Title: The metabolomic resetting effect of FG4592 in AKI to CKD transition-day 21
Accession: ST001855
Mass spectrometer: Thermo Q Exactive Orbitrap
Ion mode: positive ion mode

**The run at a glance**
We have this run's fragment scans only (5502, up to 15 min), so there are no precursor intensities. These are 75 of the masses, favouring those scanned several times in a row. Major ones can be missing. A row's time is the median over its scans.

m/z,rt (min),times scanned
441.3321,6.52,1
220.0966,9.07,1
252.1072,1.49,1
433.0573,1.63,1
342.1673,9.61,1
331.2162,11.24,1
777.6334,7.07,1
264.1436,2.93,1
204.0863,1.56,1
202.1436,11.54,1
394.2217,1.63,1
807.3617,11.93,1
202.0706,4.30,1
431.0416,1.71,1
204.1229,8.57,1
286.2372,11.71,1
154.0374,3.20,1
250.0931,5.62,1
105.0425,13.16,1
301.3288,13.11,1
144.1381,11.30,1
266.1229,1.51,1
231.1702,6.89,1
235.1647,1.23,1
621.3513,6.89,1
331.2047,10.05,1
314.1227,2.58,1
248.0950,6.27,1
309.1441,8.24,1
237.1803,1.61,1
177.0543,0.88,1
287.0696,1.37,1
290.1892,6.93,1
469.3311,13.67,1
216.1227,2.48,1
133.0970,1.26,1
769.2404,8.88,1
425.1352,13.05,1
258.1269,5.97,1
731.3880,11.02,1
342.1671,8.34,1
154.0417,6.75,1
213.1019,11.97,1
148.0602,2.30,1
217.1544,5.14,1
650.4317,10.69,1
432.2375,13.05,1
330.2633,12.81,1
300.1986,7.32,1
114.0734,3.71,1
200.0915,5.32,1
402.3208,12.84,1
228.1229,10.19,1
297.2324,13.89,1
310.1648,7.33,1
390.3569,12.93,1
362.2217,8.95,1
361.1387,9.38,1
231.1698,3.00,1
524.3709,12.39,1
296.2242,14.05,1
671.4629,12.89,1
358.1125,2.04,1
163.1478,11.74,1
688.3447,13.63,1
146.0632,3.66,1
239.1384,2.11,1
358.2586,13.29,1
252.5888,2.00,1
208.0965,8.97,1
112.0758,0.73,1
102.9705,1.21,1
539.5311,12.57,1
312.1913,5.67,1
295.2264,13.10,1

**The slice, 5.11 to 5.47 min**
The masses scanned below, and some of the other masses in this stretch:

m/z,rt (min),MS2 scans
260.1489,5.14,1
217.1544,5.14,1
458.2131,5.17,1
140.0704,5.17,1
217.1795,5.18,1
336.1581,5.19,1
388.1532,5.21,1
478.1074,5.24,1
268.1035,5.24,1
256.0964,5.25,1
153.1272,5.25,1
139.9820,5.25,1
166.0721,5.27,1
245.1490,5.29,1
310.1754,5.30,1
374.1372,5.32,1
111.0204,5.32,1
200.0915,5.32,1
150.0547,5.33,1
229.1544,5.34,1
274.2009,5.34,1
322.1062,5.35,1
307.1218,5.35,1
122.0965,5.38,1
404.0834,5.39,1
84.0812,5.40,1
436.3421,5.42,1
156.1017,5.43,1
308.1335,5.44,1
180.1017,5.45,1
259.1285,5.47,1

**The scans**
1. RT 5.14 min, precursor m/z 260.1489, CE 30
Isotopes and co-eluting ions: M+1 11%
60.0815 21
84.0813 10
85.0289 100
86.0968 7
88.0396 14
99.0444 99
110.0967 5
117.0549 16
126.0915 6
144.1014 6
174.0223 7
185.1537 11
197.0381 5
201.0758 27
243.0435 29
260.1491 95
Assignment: Level 3: CAR 5:1;O | C12H21NO5 | [M+H]+.
Peaks: 260.1491 precursor | 201.0758 C9H13O5+ | 185.1537 C11H21O2+ | 144.1014 C7H14NO2+ | 126.0915 C7H12NO+ | 117.0549 C5H9O3+ | 110.0967 C7H12N+ | 99.0444 C5H7O2+ | 88.0396 C3H6NO2+ | 86.0968 C5H12N+ | 85.0289 C4H5O2+ | 84.0813 C5H10N+ | 60.0815 C3H10N+

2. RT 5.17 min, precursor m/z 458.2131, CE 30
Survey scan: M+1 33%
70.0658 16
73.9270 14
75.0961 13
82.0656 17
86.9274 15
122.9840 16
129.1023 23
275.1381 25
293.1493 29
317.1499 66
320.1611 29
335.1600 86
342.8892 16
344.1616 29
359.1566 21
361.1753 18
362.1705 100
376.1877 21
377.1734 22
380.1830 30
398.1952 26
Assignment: Low-mass fragments fit 129.1023 C6H13N2O+, 82.0656 C5H8N+, 70.0658 C4H8N+. Possible markers: 70.0658 (proline immonium). Ranked ion formulas (unconfirmed): C20H32N3O9+, score 0.26. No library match.

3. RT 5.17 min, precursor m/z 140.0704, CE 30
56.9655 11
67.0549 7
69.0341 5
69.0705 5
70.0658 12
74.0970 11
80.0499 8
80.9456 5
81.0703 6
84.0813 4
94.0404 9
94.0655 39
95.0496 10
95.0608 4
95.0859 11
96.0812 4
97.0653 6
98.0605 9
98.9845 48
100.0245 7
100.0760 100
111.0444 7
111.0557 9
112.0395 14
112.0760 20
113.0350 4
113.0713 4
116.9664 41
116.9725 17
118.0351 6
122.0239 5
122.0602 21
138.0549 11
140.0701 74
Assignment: Ion formula C7H10NO2+; adduct and structure open. Estimated probability 0.99.
Peaks: 140.0701 precursor | 122.0602 C7H8NO+ | 112.0760 C6H10NO+ | 112.0395 C5H6NO2+ | 111.0444 C6H7O2+ | 98.0605 C5H8NO+ | 97.0653 C6H9O+ | 96.0812 C6H10N+ | 95.0496 C6H7O+ | 94.0655 C6H8N+ | 84.0813 C5H10N+ | 81.0703 C6H9+ | 80.0499 C5H6N+ | 70.0658 C4H8N+ | 69.0705 C5H9+ | 69.0341 C4H5O+ | 67.0549 C5H7+

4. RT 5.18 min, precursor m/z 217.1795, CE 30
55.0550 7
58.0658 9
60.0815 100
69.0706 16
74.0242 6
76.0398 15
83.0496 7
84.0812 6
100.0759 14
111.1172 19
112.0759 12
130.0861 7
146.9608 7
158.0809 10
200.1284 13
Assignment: Ion formula C12H25O3+; adduct and structure open. Another ion of the same compound would help confirm this. The spectrum may be mixed.

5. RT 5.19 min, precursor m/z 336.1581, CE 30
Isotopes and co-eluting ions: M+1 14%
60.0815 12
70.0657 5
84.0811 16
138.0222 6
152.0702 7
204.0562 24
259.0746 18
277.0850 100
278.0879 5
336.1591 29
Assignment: Neutral losses: C3H9N to 277.0850. Low-mass fragments fit 84.0811 C5H10N+, 60.0815 C3H10N+. Possible markers: 84.0811 (lysine or pipecolate immonium). Ranked ion formulas (unconfirmed): C13H26N3O5S+, score 0.09. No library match.

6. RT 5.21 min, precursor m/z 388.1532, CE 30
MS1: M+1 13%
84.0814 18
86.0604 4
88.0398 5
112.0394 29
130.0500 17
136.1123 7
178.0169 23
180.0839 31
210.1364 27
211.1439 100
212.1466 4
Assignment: Low-mass fragments fit 136.1123 C9H14N+, 130.0500 C5H8NO3+, 112.0394 C5H6NO2+, 84.0814 C5H10N+. Possible markers: 84.0814 (lysine or pipecolate immonium). Ranked ion formulas (unconfirmed): C16H26N3O6S+, score 0.47. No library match.

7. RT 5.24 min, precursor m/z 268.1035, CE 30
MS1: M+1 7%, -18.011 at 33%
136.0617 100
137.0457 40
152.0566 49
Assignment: [M+H]+ of C10H13N5O4; best candidate, uncertain: Adenosine, Nc1ncnc2c1ncn2C1OC(CO)C(O)C1O. Estimated probability 0.66. Likely class: Purine nucleosides.
Chance of each structure for C10H13N5O4 [M+H]+: 0.66 Adenosine, Nc1ncnc2c1ncn2C1OC(CO)C(O)C1O | 0.34 not listed
Peaks: 152.0566 C5H6N5O+ | 137.0457 C5H5N4O+ | 136.0617 C5H6N5+

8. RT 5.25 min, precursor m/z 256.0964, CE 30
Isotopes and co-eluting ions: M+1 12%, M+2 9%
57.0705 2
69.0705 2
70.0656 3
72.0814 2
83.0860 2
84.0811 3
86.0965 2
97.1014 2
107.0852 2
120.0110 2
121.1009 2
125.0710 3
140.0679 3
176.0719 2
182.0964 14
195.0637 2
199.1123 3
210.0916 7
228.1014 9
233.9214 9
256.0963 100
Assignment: Neutral losses: CO to 228.1014, CH2O2 to 210.0916, C2H2O3 to 182.0964. Low-mass fragments fit 125.0710 C6H9N2O+, 107.0852 C8H11+, 97.1014 C7H13+, 86.0965 C5H12N+, 84.0811 C5H10N+, 83.0860 C6H11+, 72.0814 C4H10N+, 70.0656 C4H8N+, 69.0705 C5H9+, 57.0705 C4H9+. Possible markers: 86.0965 (leucine or isoleucine immonium), 84.0811 (lysine or pipecolate immonium), 70.0656 (proline immonium). No confident formula. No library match.

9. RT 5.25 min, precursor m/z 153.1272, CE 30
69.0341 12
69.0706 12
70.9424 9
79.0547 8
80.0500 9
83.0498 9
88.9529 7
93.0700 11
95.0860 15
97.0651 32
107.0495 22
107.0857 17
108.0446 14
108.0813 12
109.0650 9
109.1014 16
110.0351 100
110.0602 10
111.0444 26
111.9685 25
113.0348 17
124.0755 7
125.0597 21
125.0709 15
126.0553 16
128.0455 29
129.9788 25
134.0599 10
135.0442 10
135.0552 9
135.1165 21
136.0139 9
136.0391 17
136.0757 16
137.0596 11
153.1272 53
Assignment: Ion formula C10H17O+; adduct and structure open. The spectrum may be mixed.

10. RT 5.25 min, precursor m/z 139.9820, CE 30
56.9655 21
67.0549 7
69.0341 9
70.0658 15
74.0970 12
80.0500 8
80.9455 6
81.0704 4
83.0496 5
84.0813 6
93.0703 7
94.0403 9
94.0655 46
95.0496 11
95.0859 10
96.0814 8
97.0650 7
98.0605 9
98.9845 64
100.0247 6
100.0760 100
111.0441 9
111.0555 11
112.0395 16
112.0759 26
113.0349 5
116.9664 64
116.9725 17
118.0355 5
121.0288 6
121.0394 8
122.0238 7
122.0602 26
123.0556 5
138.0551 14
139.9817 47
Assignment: No confident formula. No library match. The spectrum may be mixed.

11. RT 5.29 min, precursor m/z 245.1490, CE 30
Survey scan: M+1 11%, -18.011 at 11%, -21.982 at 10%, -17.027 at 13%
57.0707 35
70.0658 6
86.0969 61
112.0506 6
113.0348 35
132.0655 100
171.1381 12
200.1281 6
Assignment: Ion C11H21N2O4+, likely [M+H]+ of C11H20N2O4; structure open. Estimated probability 0.97. Likely class: Carboxylic acids and derivatives.
Chance of each structure for C11H20N2O4 [M+H]+: 0.14 CC(C)CC(N)C(=O)N1CC(O)CC1C(=O)O | 0.10 isoleucyl-hydroxyproline, CCC(C)C(N)C(=O)N1CC(O)CC1C(=O)O | 0.76 not listed
Peaks: 200.1281 C10H18NO3+ | 171.1381 C10H19O2+ | 132.0655 C5H10NO3+ | 113.0348 C4H5N2O2+ | 86.0969 C5H12N+ | 70.0658 C4H8N+ | 57.0707 C4H9+

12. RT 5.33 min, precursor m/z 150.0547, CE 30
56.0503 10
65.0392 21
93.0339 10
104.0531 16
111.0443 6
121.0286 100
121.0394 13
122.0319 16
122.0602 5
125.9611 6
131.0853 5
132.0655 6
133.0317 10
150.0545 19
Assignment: Ion formula C8H8NO2+; adduct and structure open. Estimated probability 1.00.
Peaks: 150.0545 precursor | 122.0602 C7H8NO+ | 121.0286 C7H5O2+ | 111.0443 C6H7O2+ | 93.0339 C6H5O+ | 65.0392 C5H5+

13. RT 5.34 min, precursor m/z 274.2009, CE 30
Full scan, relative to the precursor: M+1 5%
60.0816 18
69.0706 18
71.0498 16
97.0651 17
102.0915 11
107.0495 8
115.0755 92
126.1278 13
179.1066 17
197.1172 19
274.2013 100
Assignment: Ion formula C14H28NO4+; adduct and structure open. Estimated probability 0.94.
Peaks: 274.2013 precursor | 197.1172 C11H17O3+ | 179.1066 C11H15O2+ | 126.1278 C8H16N+ | 115.0755 C6H11O2+ | 107.0495 C7H7O+ | 102.0915 C5H12NO+ | 97.0651 C6H9O+ | 71.0498 C4H7O+ | 69.0706 C5H9+ | 60.0816 C3H10N+

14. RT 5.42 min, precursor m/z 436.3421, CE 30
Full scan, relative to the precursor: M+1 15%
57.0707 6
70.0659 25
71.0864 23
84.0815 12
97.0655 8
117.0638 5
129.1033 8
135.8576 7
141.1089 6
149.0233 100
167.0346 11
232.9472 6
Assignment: Ion formula C26H46NO4+; adduct and structure open. Estimated probability 0.99. Likely class: Benzene and substituted derivatives.
Peaks: 167.0346 C8H7O4+ | 149.0233 C8H5O3+ | 97.0655 C6H9O+ | 71.0864 C5H11+ | 57.0707 C4H9+

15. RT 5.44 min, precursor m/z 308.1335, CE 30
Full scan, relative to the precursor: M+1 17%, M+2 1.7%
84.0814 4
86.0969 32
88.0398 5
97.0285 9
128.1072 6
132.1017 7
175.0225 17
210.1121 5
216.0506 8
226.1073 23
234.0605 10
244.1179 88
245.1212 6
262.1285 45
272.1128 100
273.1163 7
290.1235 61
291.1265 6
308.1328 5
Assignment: Level 3: related to the [M+H]+ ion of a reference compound, CC(C)CC(NC(C=O)C(O)C(O)C(O)CO)C(=O)O, with +O -H2 (+13.9793 Da). So [M+H]+ of C12H21NO8. The link is tentative.
Peaks: 308.1328 precursor | 290.1235 C12H20NO7+ | 272.1128 C12H18NO6+ | 262.1285 C11H20NO6+ | 244.1179 C11H18NO5+ | 234.0605 C8H12NO7+ | 226.1073 C11H16NO4+ | 210.1121 C11H16NO3+ | 132.1017 C6H14NO2+ | 128.1072 C7H14NO+ | 97.0285 C5H5O2+ | 86.0969 C5H12N+

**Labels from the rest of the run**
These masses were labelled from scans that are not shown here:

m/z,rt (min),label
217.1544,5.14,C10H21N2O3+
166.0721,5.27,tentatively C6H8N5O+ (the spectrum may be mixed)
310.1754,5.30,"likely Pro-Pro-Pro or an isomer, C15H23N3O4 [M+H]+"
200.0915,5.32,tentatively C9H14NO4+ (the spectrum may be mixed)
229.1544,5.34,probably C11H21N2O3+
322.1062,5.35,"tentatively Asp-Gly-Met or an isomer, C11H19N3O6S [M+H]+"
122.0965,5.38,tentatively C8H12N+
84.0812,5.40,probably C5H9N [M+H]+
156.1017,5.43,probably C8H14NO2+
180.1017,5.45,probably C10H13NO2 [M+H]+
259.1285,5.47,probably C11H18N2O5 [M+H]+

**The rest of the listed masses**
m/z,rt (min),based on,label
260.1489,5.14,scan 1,"CAR 5:1;O, C12H21NO5 [M+H]+"
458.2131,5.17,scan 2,not assigned
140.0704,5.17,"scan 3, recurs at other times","C7H10NO2+ (perhaps background, or a peak's tail)"
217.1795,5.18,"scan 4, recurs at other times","probably C12H25O3+ (the spectrum may be mixed) (perhaps background, or a peak's tail)"
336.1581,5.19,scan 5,not assigned
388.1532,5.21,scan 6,not assigned
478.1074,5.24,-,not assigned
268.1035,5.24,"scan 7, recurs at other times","tentatively Adenosine, C10H13N5O4 [M+H]+ (perhaps background, or a peak's tail)"
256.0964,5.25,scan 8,not assigned
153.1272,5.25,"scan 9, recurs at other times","probably C10H17O+ (the spectrum may be mixed) (perhaps background, or a peak's tail)"
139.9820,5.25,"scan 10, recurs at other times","not assigned (perhaps background, or a peak's tail)"
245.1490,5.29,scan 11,probably C11H20N2O4 [M+H]+
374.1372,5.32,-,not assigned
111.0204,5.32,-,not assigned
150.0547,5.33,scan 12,C8H8NO2+
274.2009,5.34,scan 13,C14H28NO4+
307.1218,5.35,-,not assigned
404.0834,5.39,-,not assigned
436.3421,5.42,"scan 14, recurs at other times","C26H46NO4+ (perhaps background, or a peak's tail)"
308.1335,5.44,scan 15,probably C12H21NO8 [M+H]+